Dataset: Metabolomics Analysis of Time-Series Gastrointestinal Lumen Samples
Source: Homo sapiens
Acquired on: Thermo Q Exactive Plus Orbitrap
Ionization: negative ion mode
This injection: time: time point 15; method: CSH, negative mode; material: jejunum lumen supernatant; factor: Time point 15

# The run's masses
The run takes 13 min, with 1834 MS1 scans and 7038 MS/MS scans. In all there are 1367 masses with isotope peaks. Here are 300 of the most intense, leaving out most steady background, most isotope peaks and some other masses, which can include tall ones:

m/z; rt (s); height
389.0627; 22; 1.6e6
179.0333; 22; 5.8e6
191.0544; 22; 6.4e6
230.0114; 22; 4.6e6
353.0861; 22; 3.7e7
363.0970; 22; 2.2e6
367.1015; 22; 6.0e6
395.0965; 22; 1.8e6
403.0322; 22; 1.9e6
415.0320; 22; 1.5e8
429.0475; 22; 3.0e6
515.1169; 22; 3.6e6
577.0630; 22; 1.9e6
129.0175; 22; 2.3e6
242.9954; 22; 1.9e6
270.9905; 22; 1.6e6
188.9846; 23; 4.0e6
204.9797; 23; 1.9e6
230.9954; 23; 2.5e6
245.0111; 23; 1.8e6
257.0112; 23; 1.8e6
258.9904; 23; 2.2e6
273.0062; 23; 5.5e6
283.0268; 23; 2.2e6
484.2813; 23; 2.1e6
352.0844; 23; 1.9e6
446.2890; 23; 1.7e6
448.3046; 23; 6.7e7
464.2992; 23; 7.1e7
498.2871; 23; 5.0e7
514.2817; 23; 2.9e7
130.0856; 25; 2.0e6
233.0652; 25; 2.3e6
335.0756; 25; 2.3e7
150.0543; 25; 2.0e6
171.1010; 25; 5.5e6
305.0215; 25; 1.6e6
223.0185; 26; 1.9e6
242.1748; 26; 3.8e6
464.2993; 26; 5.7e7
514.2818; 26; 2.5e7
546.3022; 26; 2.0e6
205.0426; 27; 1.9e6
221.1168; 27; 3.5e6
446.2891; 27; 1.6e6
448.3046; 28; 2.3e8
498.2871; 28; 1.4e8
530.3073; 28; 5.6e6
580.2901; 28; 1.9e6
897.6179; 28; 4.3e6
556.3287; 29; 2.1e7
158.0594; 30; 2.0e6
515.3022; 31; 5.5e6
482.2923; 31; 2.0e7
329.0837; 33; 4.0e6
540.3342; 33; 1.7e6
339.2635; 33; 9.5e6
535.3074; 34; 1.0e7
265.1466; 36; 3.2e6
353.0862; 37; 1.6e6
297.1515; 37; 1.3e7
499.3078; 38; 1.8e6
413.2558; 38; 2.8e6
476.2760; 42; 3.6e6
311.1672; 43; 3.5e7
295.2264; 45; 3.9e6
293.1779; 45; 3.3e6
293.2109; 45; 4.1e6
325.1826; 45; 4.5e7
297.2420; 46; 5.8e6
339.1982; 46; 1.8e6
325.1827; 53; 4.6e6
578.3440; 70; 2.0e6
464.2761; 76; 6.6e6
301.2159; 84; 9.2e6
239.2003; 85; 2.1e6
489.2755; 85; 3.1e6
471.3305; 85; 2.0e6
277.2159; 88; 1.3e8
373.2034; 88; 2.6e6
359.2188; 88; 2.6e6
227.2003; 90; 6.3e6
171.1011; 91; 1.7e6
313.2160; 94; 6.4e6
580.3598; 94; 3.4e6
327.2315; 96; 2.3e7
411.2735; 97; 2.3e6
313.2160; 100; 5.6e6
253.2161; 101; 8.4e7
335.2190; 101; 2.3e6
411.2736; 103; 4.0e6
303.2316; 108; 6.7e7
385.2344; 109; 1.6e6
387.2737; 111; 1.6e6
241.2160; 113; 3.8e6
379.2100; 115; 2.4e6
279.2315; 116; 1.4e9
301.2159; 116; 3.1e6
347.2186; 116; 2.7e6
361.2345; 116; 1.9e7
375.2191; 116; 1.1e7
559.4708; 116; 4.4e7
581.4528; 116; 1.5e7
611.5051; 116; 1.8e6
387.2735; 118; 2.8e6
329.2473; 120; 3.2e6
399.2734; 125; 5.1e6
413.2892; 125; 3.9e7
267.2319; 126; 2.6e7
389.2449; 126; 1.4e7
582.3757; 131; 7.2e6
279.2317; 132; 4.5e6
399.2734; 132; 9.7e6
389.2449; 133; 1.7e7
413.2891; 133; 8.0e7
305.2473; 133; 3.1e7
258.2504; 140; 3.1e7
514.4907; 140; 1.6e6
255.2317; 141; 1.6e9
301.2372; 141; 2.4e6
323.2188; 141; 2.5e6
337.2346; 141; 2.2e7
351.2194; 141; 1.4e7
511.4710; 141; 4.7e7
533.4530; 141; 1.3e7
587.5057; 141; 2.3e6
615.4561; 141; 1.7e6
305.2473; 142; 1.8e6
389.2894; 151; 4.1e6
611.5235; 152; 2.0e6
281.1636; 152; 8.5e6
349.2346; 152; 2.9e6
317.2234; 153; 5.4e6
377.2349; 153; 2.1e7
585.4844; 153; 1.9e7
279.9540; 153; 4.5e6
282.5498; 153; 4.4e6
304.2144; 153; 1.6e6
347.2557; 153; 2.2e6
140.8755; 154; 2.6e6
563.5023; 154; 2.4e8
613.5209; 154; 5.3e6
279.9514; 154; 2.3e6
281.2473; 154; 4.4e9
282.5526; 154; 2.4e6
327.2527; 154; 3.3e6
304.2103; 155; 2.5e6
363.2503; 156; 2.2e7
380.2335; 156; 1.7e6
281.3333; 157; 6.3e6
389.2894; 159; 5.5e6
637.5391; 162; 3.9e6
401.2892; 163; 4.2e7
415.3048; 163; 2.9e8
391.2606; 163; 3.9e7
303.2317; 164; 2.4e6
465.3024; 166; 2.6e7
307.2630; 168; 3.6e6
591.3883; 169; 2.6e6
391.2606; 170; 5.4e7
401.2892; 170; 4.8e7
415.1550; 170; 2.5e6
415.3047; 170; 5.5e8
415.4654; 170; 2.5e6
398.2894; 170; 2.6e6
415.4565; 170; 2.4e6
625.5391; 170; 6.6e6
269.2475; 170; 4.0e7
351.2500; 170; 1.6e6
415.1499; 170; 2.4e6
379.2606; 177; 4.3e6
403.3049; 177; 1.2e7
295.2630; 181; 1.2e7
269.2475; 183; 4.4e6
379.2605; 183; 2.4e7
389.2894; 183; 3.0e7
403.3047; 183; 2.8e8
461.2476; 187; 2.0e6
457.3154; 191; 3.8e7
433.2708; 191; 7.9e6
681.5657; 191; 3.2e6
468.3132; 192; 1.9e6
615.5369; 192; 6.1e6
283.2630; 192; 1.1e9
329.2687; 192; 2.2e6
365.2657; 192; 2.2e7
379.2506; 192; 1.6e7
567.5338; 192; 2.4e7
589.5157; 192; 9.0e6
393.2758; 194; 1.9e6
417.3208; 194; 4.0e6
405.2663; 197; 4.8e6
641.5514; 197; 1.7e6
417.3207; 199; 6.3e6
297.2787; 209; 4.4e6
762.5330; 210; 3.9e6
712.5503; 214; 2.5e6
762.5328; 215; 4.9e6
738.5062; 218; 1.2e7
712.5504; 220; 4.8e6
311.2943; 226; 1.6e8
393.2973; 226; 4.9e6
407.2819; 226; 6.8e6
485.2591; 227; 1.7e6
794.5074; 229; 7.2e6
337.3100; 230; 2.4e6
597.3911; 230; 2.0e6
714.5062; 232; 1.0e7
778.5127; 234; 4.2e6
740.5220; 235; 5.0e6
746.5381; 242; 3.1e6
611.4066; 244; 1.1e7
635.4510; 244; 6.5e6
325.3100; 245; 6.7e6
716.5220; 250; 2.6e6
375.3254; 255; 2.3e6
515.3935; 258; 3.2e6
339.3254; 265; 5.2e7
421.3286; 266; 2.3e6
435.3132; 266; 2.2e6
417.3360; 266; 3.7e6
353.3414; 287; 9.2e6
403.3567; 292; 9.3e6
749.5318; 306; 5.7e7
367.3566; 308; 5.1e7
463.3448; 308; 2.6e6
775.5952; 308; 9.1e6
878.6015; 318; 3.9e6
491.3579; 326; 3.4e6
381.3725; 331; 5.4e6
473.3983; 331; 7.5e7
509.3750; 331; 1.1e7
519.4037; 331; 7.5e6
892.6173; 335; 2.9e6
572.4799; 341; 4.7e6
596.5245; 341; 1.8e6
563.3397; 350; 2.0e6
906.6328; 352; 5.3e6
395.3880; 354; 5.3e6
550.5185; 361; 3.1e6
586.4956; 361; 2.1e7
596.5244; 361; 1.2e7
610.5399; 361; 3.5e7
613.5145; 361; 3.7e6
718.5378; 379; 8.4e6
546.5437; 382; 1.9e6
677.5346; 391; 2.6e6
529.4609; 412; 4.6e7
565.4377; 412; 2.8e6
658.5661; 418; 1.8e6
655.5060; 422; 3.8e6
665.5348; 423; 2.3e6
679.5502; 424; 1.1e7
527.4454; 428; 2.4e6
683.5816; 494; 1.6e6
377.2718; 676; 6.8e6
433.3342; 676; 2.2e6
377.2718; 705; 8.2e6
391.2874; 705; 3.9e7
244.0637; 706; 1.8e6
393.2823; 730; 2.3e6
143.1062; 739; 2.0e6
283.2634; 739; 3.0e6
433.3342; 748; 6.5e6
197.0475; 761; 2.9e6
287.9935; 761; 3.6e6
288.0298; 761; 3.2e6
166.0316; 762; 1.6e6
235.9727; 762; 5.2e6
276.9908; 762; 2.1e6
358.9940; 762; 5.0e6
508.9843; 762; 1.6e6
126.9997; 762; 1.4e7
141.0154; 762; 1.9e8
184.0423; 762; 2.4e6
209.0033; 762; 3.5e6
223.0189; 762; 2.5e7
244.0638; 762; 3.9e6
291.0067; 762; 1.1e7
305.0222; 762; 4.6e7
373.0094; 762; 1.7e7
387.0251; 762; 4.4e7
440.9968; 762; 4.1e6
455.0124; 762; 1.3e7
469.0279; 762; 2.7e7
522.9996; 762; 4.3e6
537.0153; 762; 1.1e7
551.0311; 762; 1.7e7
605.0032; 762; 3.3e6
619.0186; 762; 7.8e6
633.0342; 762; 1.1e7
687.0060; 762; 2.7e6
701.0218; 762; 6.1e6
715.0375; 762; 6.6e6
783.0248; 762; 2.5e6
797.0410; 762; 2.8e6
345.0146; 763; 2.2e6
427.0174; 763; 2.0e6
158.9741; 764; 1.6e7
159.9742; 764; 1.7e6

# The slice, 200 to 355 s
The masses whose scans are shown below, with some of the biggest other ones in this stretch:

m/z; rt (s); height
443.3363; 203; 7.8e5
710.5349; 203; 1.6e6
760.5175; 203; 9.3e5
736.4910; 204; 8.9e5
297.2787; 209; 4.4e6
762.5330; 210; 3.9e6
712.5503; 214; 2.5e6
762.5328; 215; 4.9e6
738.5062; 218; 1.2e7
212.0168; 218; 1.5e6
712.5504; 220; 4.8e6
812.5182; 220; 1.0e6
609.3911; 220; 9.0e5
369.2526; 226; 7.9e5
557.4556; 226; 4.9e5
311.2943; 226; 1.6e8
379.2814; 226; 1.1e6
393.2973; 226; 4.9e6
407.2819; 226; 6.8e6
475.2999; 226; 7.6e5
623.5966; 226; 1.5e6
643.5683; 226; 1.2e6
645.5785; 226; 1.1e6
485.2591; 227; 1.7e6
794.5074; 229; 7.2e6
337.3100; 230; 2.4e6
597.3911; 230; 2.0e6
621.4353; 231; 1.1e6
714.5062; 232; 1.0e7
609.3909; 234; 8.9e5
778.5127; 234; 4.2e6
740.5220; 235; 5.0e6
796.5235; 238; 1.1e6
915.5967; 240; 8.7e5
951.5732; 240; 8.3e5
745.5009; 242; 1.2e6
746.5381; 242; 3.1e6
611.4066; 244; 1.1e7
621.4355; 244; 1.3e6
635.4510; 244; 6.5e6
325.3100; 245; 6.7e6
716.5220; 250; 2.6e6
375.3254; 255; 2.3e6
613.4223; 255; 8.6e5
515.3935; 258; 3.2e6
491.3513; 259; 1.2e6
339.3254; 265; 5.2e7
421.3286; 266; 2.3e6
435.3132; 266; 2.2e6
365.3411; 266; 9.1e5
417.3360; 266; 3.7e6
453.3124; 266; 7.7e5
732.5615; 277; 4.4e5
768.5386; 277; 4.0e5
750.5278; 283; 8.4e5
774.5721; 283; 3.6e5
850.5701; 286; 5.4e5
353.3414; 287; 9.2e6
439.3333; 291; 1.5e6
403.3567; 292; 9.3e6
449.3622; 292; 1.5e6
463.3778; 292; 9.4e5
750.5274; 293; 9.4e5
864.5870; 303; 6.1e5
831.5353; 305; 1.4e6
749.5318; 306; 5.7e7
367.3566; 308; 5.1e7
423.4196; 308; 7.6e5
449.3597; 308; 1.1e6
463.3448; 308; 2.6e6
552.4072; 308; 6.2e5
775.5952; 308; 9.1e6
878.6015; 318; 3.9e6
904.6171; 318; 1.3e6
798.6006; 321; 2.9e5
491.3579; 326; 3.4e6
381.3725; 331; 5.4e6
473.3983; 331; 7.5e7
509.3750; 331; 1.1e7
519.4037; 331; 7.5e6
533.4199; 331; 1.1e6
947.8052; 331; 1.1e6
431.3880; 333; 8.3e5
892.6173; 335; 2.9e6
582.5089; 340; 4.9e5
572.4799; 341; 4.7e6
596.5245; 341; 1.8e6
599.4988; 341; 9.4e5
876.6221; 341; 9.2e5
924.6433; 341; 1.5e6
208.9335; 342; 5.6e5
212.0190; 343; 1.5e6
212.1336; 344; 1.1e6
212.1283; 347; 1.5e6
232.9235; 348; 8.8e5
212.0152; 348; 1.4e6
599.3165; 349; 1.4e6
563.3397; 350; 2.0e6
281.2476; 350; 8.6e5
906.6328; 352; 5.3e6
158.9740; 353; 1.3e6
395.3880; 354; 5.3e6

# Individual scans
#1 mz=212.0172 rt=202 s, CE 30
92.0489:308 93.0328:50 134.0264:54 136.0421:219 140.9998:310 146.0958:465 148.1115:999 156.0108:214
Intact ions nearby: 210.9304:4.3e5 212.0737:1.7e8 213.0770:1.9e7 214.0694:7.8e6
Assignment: No confident formula. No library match. The spectrum may be mixed.

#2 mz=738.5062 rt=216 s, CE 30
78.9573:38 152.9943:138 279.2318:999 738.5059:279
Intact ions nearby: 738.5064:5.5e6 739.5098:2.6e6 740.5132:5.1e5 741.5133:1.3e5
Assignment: The ion is C41H73NO8P-.
Fragment ions: 738.5059 C41H73NO8P- precursor | 279.2318 C18H31O2- | 152.9943 C3H6O5P-

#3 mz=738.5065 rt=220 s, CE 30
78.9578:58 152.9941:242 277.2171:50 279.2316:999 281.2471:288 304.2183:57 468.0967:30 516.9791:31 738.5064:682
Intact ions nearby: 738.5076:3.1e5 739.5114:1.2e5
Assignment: The ion is C41H73NO8P-.
Fragment ions: 738.5064 C41H73NO8P- precursor | 281.2471 C18H33O2- | 279.2316 C18H31O2- | 277.2171 C18H29O2- | 152.9941 C3H6O5P- | 78.9578 O3P-

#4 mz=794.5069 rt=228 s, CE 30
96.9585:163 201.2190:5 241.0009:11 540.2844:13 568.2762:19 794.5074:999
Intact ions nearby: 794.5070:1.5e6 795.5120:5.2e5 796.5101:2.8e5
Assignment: Ion C40H76NO12S-, likely [M-H]- of C40H77NO12S; structure open.
Fragment ions: 794.5074 C40H76NO12S- precursor | 568.2762 C25H46NO11S- | 540.2844 C24H46NO10S- | 241.0009 C6H9O8S- | 96.9585 HO4S-

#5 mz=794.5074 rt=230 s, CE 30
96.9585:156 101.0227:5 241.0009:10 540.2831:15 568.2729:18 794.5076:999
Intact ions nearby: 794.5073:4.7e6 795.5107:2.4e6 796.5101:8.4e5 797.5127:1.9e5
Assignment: Ion C40H76NO12S-, likely [M-H]- of C40H77NO12S; structure open.
Fragment ions: 794.5076 C40H76NO12S- precursor | 568.2729 C25H46NO11S- | 540.2831 C24H46NO10S- | 241.0009 C6H9O8S- | 96.9585 HO4S-

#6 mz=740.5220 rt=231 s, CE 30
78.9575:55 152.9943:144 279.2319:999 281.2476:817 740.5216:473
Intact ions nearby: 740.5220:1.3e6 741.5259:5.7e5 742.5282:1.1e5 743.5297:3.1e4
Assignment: Ion C41H75NO8P-, likely [M-H]- of C41H76NO8P; structure open. Likely class: Glycerophospholipids.
Fragment ions: 740.5216 C41H75NO8P- precursor | 281.2476 C18H33O2- | 279.2319 C18H31O2- | 152.9943 C3H6O5P-

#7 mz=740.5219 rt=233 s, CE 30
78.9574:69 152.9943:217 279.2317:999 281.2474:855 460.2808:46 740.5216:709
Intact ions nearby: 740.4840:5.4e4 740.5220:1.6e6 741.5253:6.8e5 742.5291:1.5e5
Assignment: Ion C41H75NO8P-, likely [M-H]- of C41H76NO8P; structure open.
Fragment ions: 740.5216 C41H75NO8P- precursor | 460.2808 C23H43NO6P- | 281.2474 C18H33O2- | 279.2317 C18H31O2- | 152.9943 C3H6O5P-

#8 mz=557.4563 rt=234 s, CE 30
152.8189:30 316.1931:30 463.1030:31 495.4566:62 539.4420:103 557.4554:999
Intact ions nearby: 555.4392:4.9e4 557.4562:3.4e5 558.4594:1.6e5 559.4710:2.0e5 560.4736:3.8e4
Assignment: Ion formula probably C36H61O4-.
Ranked candidates for C36H62O4 [M-H]-: CCCCCC1C=CC2C(C=CC(CCCCCCCC(=O)O)C2CCCCCCCC(=O)O)C1CCCCC 0.24 | CCCCCC=CCC1C(CCCCCC)C=CC(CCCCCCCC(=O)O)C12CCCCCCC2C(=O)O 0.10 | CCCCCC1C=C2C(C=CC(CCCCCCCC(=O)O)C2CCCCCCCC(=O)O)CC1CCCCC 0.07 | CCCCCCC1C=CC2(CCCCCCC2C(=O)O)C(C=CCCCCCCCC(=O)O)C1CCCCCC 0.07 | CCCCCC=CC1C(CCCCC)C=CC(CCCCCCCCC(=O)O)C12CCCCCCCC2C(=O)O 0.05 | something else 0.47
Fragment ions: 557.4554 C36H61O4- precursor | 539.4420 C36H59O3- | 495.4566 C35H59O-

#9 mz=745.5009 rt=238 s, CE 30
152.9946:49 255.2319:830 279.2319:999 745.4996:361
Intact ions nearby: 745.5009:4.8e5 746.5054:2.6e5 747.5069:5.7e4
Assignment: The fragments point to phosphatidylglycerol (or its isomer BMP): PG 16:0_18:2, C40H75O10P, [M-H]-.
Fragment ions: 745.4996 C40H74O10P- precursor | 279.2319 C18H31O2- | 255.2319 C16H31O2- | 152.9946 C3H6O5P-

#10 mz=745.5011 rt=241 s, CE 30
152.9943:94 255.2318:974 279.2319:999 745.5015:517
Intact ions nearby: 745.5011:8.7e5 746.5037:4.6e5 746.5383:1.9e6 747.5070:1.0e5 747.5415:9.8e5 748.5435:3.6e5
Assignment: phosphatidylglycerol (or its isomer BMP); PG 16:0_18:2; C40H75O10P; [M-H]-.
Fragment ions: 745.5015 C40H74O10P- precursor | 279.2319 C18H31O2- | 255.2318 C16H31O2- | 152.9943 C3H6O5P-

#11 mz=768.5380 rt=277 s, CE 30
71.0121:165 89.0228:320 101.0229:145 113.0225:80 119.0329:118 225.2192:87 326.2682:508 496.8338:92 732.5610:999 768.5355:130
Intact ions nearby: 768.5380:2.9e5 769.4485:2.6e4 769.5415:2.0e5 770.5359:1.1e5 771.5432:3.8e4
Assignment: Probably HexCer 34:0;O4, C40H79NO10, as [M+Cl]-. Another ion of the same compound would help confirm this.
Fragment ions: 768.5355 C40H79ClNO10- precursor | 732.5610 C40H78NO10- | 326.2682 C19H36NO3- | 101.0229 C4H5O3-

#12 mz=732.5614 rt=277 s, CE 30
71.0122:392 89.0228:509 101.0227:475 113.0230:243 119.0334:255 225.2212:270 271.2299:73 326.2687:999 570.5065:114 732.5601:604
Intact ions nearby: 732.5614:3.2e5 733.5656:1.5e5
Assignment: Comes out with scan 11, and together they fit one molecule, C40H79NO10, as [M+Cl]- there and [M-H]- here. That would make the ion C40H78NO10-.
Fragment ions: 732.5601 C40H78NO10- precursor | 570.5065 C34H68NO5- | 326.2687 C19H36NO3- | 225.2212 C15H29O- | 119.0334 C4H7O4- | 113.0230 C5H5O3-

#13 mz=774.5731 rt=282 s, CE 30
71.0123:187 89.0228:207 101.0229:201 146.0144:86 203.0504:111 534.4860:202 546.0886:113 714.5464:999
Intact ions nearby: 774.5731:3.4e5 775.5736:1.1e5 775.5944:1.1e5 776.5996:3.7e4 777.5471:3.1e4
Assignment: Ion C42H80NO11-, likely [M+CH3COO]- of C40H77NO9; structure open.
Fragment ions: 714.5464 C40H76NO9- | 534.4860 C34H64NO3- | 101.0229 C4H5O3-

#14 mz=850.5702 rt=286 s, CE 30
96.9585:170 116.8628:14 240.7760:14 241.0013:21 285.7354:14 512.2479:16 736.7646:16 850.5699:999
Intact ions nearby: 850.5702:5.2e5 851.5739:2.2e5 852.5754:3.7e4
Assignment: Probably SHexCer 38:1;O3, C44H85NO12S, as [M-H]-.
Fragment ions: 850.5699 C44H84NO12S- precursor | 512.2479 C22H42NO10S- | 241.0013 C6H9O8S- | 96.9585 HO4S-

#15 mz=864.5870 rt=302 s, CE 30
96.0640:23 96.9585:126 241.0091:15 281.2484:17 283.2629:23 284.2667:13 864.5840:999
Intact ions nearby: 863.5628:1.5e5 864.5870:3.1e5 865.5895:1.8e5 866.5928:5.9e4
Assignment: A weak lead: SHexCer 39:1;O3, C45H87NO12S, [M-H]-.
Fragment ions: 864.5840 C45H86NO12S- precursor | 283.2629 C18H35O2- | 281.2484 C18H33O2- | 96.9585 HO4S-

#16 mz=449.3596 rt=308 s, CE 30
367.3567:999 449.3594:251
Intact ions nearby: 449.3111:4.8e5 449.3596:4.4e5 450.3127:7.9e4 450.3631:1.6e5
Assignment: Candidate ion formulas, none certain: C28H49O4- 0.50. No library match. The spectrum may be mixed.

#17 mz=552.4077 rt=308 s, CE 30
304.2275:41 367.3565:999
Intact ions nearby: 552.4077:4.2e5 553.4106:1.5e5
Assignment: Candidate ion formulas, none certain: C32H58NO4S- 0.11. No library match.

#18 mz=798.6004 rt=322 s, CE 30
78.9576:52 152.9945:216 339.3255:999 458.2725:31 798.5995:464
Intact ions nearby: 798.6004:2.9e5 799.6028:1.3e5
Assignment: Ion C45H85NO8P-, likely [M-H]- of C45H86NO8P; structure open. Likely class: Glycerophospholipids.
Ranked candidates for C45H86NO8P [M-H]-: CCCCCC=CCC=CCCCCCCCC(=O)NCCOP(=O)(O)OCC(O)COC(=O)CCCCCCCCCCCCCCCCCCCCC 0.44 | CCCC=CCC=CCCCCCCCC(=O)NCCOP(=O)(O)OCC(O)COC(=O)CCCCCCCCCCCCCCCCCCCCCCC 0.06 | CCCCCC=CCC=CCCCCCCCCCCCC(=O)NCCOP(=O)(O)OCC(O)COC(=O)CCCCCCCCCCCCCCCCC 0.04 | CCCCC=CCC=CCCCCCCCC(=O)NCCOP(=O)(O)OCC(O)COC(=O)CCCCCCCCCCCCCCCCCCCCCC 0.03 | something else 0.43
Fragment ions: 798.5995 C45H85NO8P- precursor | 339.3255 C22H43O2- | 152.9945 C3H6O5P- | 78.9576 O3P-

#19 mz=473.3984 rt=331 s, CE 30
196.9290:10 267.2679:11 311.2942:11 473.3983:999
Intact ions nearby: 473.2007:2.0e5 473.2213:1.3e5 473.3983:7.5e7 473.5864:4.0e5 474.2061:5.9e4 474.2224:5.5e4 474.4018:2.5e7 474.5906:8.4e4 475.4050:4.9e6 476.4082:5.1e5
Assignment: The ion is C31H53O3-.
Ranked candidates for C31H54O3 [M-H]-: octadecyl 3-(4-hydroxyphenyl)-4,4-dimethylpentanoate, CCCCCCCCCCCCCCCCCCOC(=O)CC(c1ccc(O)cc1)C(C)(C)C 0.12 | octadecyl 2-[(4-hydroxyphenyl)methyl]-3,3-dimethylbutanoate, CCCCCCCCCCCCCCCCCCOC(=O)C(Cc1ccc(O)cc1)C(C)(C)C 0.08 | octadecyl 3-(3-tert-butyl-4-hydroxyphenyl)propanoate, CCCCCCCCCCCCCCCCCCOC(=O)CCc1ccc(O)c(C(C)(C)C)c1 0.06 | octadecyl 3-(3-butyl-4-hydroxyphenyl)propanoate, CCCCCCCCCCCCCCCCCCOC(=O)CCc1ccc(O)c(CCCC)c1 0.06 | octadecyl 3-(4-hydroxyphenyl)heptanoate, CCCCCCCCCCCCCCCCCCOC(=O)CC(CCCC)c1ccc(O)cc1 0.06 | something else 0.62
Fragment ions: 473.3983 C31H53O3- precursor | 311.2942 C20H39O2- | 267.2679 C18H35O-

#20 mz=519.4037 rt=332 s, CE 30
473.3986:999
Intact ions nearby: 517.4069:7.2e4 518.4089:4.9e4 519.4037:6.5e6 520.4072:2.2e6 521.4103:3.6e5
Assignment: Appears at about the same time as scan 19, and together they fit one molecule, C31H54O3, as [M-H]- there and [M+HCOO]- here. That would make the ion C32H55O5-.
Fragment ions: 473.3986 C31H53O3-

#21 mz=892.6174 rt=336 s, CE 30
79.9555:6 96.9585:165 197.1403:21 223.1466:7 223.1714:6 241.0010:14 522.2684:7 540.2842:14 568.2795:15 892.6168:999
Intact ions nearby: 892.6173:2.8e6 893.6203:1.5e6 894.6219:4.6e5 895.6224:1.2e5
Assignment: Ion C47H90NO12S-, likely [M-H]- of C47H91NO12S; structure open. Likely class: Sphingolipids.
Fragment ions: 892.6168 C47H90NO12S- precursor | 540.2842 C24H46NO10S- | 522.2684 C24H44NO9S- | 241.0010 C6H9O8S- | 96.9585 HO4S-

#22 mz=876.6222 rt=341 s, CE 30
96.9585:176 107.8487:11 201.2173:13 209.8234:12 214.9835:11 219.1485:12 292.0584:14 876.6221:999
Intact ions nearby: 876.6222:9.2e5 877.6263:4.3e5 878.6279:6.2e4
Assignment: Probably SHexCer 41:1;O2, C47H91NO11S, as [M-H]-.
Fragment ions: 876.6221 C47H90NO11S- precursor | 96.9585 HO4S-

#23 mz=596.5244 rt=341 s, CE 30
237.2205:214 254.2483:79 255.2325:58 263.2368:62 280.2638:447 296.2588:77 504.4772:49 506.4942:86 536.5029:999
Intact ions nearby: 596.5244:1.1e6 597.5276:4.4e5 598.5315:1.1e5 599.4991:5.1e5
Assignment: [M+CH3COO]- of Cer 34:1;O2, C34H67NO3; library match, given at the level the spectrum supports.
Fragment ions: 536.5029 C34H66NO3- | 296.2588 C18H34NO2- | 280.2638 C18H34NO- | 263.2368 C18H31O- | 255.2325 C16H31O2- | 254.2483 C16H32NO- | 237.2205 C16H29O-

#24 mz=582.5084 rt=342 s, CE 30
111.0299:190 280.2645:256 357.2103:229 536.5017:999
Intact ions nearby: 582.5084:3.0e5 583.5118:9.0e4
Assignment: Comes out with scan 23, and the two masses fit one molecule, C34H67NO3, as [M+CH3COO]- there and [M+HCOO]- here. The ion is then C35H68NO5-.
Fragment ions: 536.5017 C34H66NO3- | 111.0299 C2H7O5-

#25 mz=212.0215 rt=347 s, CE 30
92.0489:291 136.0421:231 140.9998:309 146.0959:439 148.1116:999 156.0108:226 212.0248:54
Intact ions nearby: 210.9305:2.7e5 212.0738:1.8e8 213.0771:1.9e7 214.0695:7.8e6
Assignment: No confident formula. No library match. The spectrum may be mixed.

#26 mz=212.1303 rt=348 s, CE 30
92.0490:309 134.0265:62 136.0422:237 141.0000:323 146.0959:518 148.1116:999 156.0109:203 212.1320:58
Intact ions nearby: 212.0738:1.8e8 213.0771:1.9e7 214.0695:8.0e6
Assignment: No confident formula. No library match. The spectrum may be mixed.

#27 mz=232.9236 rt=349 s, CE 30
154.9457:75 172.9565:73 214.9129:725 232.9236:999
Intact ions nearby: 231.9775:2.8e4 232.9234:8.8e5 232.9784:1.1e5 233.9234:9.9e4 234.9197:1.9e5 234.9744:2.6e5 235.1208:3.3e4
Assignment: Likely inorganic or metal-containing ion.

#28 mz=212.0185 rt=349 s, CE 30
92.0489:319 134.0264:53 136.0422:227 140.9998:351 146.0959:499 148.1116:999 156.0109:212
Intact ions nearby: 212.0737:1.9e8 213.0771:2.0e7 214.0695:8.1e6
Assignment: No confident formula. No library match. The spectrum may be mixed.

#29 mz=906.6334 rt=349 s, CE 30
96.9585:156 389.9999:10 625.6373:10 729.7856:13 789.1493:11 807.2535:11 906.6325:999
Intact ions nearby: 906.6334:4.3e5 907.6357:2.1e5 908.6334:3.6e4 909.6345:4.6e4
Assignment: Probably SHexCer 42:1;O3, C48H93NO12S, as [M-H]-.
Fragment ions: 906.6325 C48H92NO12S- precursor | 96.9585 HO4S-

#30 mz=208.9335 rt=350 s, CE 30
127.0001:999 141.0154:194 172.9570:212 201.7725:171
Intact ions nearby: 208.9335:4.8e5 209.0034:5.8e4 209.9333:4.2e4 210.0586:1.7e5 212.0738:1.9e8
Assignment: Probably not a sample metabolite as such: magnesium adduct ion, MgC3H2O7Cl-.

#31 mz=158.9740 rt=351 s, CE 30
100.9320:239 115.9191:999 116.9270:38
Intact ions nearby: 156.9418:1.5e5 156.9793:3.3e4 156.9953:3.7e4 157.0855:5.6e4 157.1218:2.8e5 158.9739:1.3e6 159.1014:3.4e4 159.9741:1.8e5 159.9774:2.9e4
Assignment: Likely inorganic or metal-containing ion.

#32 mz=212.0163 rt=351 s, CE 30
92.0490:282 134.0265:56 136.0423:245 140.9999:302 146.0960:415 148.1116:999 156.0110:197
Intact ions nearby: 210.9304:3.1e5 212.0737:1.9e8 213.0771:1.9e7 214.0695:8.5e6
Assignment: No confident formula. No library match. The spectrum may be mixed.

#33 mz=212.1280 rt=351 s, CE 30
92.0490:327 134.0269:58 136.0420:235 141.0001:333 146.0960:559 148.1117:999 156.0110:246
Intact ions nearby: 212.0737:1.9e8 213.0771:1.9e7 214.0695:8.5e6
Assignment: Losses from the precursor: CH2O2 + H2O to 148.1117. No confident formula. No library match. The spectrum may be mixed.

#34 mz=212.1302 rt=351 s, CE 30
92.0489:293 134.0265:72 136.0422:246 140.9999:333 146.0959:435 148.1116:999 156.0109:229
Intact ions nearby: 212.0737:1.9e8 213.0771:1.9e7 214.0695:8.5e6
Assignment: No confident formula. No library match. The spectrum may be mixed.

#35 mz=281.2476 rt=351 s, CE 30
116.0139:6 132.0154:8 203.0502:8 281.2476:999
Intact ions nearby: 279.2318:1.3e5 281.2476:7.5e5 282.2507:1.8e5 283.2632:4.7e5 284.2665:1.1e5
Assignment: Ion formula probably C18H33O2-.

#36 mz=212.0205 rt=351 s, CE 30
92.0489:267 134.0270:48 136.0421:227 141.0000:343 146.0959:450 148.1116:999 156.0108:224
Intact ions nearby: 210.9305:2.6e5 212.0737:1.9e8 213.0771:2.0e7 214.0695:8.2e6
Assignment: No confident formula. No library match. The spectrum may be mixed.

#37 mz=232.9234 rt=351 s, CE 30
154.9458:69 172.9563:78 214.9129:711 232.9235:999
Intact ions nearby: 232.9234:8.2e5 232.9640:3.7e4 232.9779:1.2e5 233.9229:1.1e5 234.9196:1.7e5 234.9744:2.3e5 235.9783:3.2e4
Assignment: Likely inorganic or metal-containing ion.

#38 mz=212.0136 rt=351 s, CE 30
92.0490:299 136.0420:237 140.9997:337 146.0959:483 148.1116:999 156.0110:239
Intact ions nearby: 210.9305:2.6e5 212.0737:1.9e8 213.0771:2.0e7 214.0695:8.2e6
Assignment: No confident formula. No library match. The spectrum may be mixed.

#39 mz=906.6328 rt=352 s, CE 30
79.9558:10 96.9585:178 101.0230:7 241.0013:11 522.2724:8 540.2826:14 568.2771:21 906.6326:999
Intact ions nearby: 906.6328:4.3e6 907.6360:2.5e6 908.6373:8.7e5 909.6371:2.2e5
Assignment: Ion C48H92NO12S-, likely [M-H]- of C48H93NO12S; structure open. Likely class: Sphingolipids.
Fragment ions: 906.6326 C48H92NO12S- precursor | 568.2771 C25H46NO11S- | 540.2826 C24H46NO10S- | 522.2724 C24H44NO9S- | 241.0013 C6H9O8S- | 96.9585 HO4S-

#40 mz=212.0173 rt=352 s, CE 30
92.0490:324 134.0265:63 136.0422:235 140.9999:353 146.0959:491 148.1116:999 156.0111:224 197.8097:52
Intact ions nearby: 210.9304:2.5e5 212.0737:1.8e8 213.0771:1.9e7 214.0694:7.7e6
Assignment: No confident formula. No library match. The spectrum may be mixed.

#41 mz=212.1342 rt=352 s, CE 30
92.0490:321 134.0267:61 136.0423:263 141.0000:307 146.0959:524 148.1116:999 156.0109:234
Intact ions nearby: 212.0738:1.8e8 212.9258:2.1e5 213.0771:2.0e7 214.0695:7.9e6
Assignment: No confident formula. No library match. The spectrum may be mixed.

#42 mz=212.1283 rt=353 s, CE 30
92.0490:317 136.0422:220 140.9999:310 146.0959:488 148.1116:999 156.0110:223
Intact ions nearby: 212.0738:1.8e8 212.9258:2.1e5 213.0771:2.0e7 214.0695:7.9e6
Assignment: Losses from the precursor: CH2O2 + H2O to 148.1116. Candidate ion formulas, none certain: C11H18NO3- 0.67. Top candidate: [M-H]- of C11H19NO3. If C11H18NO3-: assigned ions: 148.1116 C10H14N-, 146.0959 C10H12N-, 92.0490 C6H6N-. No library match. The spectrum may be mixed.

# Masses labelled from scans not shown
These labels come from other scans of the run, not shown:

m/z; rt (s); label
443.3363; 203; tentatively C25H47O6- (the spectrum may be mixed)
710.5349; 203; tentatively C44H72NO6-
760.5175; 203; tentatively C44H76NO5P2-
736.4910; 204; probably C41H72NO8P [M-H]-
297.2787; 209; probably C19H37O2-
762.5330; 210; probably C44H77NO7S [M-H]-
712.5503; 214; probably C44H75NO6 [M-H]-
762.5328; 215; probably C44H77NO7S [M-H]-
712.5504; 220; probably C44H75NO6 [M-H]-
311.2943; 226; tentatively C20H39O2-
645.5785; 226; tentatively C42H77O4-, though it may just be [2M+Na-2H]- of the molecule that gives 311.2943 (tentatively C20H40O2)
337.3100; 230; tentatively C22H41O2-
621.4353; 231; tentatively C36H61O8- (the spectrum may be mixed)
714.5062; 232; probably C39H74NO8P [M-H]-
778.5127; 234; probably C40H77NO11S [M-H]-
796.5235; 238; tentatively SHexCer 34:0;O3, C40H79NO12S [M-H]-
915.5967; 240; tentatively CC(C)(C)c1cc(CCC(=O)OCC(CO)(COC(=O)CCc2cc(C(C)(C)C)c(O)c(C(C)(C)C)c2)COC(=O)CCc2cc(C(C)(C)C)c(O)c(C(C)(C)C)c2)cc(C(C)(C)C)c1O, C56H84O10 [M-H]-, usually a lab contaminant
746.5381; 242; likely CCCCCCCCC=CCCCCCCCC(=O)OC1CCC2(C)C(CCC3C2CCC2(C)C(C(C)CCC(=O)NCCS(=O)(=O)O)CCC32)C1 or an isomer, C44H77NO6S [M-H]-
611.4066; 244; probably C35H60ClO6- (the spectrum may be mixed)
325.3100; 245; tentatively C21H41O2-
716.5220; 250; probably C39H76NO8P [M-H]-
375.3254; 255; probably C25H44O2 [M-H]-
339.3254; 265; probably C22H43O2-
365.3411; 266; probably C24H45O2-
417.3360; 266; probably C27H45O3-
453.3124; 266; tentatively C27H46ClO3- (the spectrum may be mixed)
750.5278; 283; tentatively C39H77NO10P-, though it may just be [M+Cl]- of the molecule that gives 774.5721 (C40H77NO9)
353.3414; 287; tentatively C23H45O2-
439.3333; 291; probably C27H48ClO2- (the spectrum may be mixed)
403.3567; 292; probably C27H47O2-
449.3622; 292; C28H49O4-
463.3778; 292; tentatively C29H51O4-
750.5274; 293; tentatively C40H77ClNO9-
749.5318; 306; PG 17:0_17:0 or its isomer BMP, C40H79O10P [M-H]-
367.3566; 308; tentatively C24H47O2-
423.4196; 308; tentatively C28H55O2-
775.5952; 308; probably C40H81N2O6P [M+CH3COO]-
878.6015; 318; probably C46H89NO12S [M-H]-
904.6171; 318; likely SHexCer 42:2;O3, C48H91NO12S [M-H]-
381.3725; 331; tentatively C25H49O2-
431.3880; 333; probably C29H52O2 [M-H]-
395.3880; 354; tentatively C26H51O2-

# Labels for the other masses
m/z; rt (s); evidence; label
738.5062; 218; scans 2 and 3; C41H73NO8P-
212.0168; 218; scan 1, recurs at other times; not assigned (perhaps background, or a peak's tail)
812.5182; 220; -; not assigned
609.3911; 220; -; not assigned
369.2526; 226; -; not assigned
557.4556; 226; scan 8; tentatively C36H61O4-
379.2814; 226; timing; probably [M-H+HCOONa]- of the molecule that gives 311.2943 (tentatively C20H40O2)
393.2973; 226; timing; probably [M-H+CH3COONa]- of the molecule that gives 311.2943 (tentatively C20H40O2)
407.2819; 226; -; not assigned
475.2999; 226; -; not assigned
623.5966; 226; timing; probably [2M-H]- of the molecule that gives 311.2943 (tentatively C20H40O2)
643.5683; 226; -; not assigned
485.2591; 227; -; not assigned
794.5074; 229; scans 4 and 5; probably C40H77NO12S [M-H]-
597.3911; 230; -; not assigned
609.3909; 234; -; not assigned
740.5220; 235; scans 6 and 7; probably C41H76NO8P [M-H]-
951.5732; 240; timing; probably [M+Cl]- of the molecule that gives 915.5967 (C56H84O10), usually a lab contaminant
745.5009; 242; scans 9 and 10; PG 16:0_18:2 or its isomer BMP, C40H75O10P [M-H]-
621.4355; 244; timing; probably [M+HCOO]- of the molecule that gives 611.4066 (C35H60O6)
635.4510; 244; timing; probably [M+CH3COO]- of the molecule that gives 611.4066 (C35H60O6)
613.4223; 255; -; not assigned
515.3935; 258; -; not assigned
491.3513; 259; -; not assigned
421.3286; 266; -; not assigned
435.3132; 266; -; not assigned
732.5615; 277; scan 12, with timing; probably [M-H]- of the molecule that gives 768.5386 (likely HexCer 34:0;O4)
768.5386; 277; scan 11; likely HexCer 34:0;O4, C40H79NO10 [M+Cl]-
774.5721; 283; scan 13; probably C40H77NO9 [M+CH3COO]-
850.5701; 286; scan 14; likely SHexCer 38:1;O3, C44H85NO12S [M-H]-
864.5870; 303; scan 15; tentatively SHexCer 39:1;O3, C45H87NO12S [M-H]-
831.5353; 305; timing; probably [M-H+CH3COONa]- of the molecule that gives 749.5318 (PG 17:0_17:0 or its isomer BMP)
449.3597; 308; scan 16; not assigned
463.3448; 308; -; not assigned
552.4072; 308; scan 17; not assigned
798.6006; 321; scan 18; probably C45H86NO8P [M-H]-
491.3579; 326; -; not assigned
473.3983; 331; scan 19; C31H53O3-, which with 519.4037, 533.4199, 509.3750 and 947.8052 fits [M-H]- of C31H54O3
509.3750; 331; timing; probably [M+Cl]- of the molecule that gives 473.3983 (C31H54O3)
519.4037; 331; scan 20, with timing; probably [M+HCOO]- of the molecule that gives 473.3983 (C31H54O3)
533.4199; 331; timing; probably [M+CH3COO]- of the molecule that gives 473.3983 (C31H54O3)
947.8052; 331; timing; probably [2M-H]- of the molecule that gives 473.3983 (C31H54O3)
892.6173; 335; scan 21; probably C47H91NO12S [M-H]-
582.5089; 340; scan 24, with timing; probably [M+HCOO]- of the molecule that gives 596.5245 (putatively Cer 34:1;O2)
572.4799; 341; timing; probably [M+Cl]- of the molecule that gives 596.5245 (putatively Cer 34:1;O2)
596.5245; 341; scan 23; putatively Cer 34:1;O2, C34H67NO3 [M+CH3COO]-
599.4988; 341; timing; probably [M+NO3]- of the molecule that gives 596.5245 (putatively Cer 34:1;O2)
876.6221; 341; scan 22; likely SHexCer 41:1;O2, C47H91NO11S [M-H]-
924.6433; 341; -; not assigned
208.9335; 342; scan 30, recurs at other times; probably a magnesium adduct ion (perhaps background, or a peak's tail)
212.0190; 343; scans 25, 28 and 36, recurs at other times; not assigned (perhaps background, or a peak's tail)
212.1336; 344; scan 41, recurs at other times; not assigned (perhaps background, or a peak's tail)
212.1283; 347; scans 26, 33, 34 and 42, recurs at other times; not assigned (perhaps background, or a peak's tail)
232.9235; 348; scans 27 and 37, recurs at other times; probably an inorganic or metal-containing ion (perhaps background, or a peak's tail)
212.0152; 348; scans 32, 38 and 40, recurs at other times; not assigned (perhaps background, or a peak's tail)
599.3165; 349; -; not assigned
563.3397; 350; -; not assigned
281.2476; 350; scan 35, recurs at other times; tentatively C18H33O2- (perhaps background, or a peak's tail)
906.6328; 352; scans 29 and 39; likely SHexCer 42:1;O3, C48H93NO12S [M-H]-
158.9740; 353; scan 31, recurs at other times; probably an inorganic or metal-containing ion (perhaps background, or a peak's tail)

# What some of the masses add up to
- At 226 s, 4 masses probably come from one molecule, C20H40O2: 311.2943 [M-H]-, 379.2814 [M-H+HCOONa]-, 393.2973 [M-H+CH3COONa]- and 623.5966 [2M-H]-.
- At 240 s, 2 masses probably come from one molecule, tentatively CC(C)(C)c1cc(CCC(=O)OCC(CO)(COC(=O)CCc2cc(C(C)(C)C)c(O)c(C(C)(C)C)c2)COC(=O)CCc2cc(C(C)(C)C)c(O)c(C(C)(C)C)c2)cc(C(C)(C)C)c1O (C56H84O10), usually a lab contaminant: 915.5967 [M-H]- and 951.5732 [M+Cl]-.
- At 244 s, 3 masses probably come from one molecule, C35H60O6: 611.4066 [M+Cl]-, 621.4355 [M+HCOO]- and 635.4510 [M+CH3COO]-.
- At 277 s, 2 masses probably come from one molecule, likely HexCer 34:0;O4 (C40H79NO10): 768.5386 [M+Cl]- and 732.5615 [M-H]-.
- At 306 s, 2 masses probably come from one molecule, PG 17:0_17:0 or its isomer BMP (C40H79O10P): 749.5318 [M-H]- and 831.5353 [M-H+CH3COONa]-.
- At 331 s, 5 masses probably come from one molecule, C31H54O3: 473.3983 [M-H]-, 519.4037 [M+HCOO]-, 533.4199 [M+CH3COO]-, 509.3750 [M+Cl]- and 947.8052 [2M-H]-.
- At 341 s, 4 masses probably come from one molecule, putatively Cer 34:1;O2 (C34H67NO3): 596.5245 [M+CH3COO]-, 582.5089 [M+HCOO]-, 572.4799 [M+Cl]- and 599.4988 [M+NO3]-.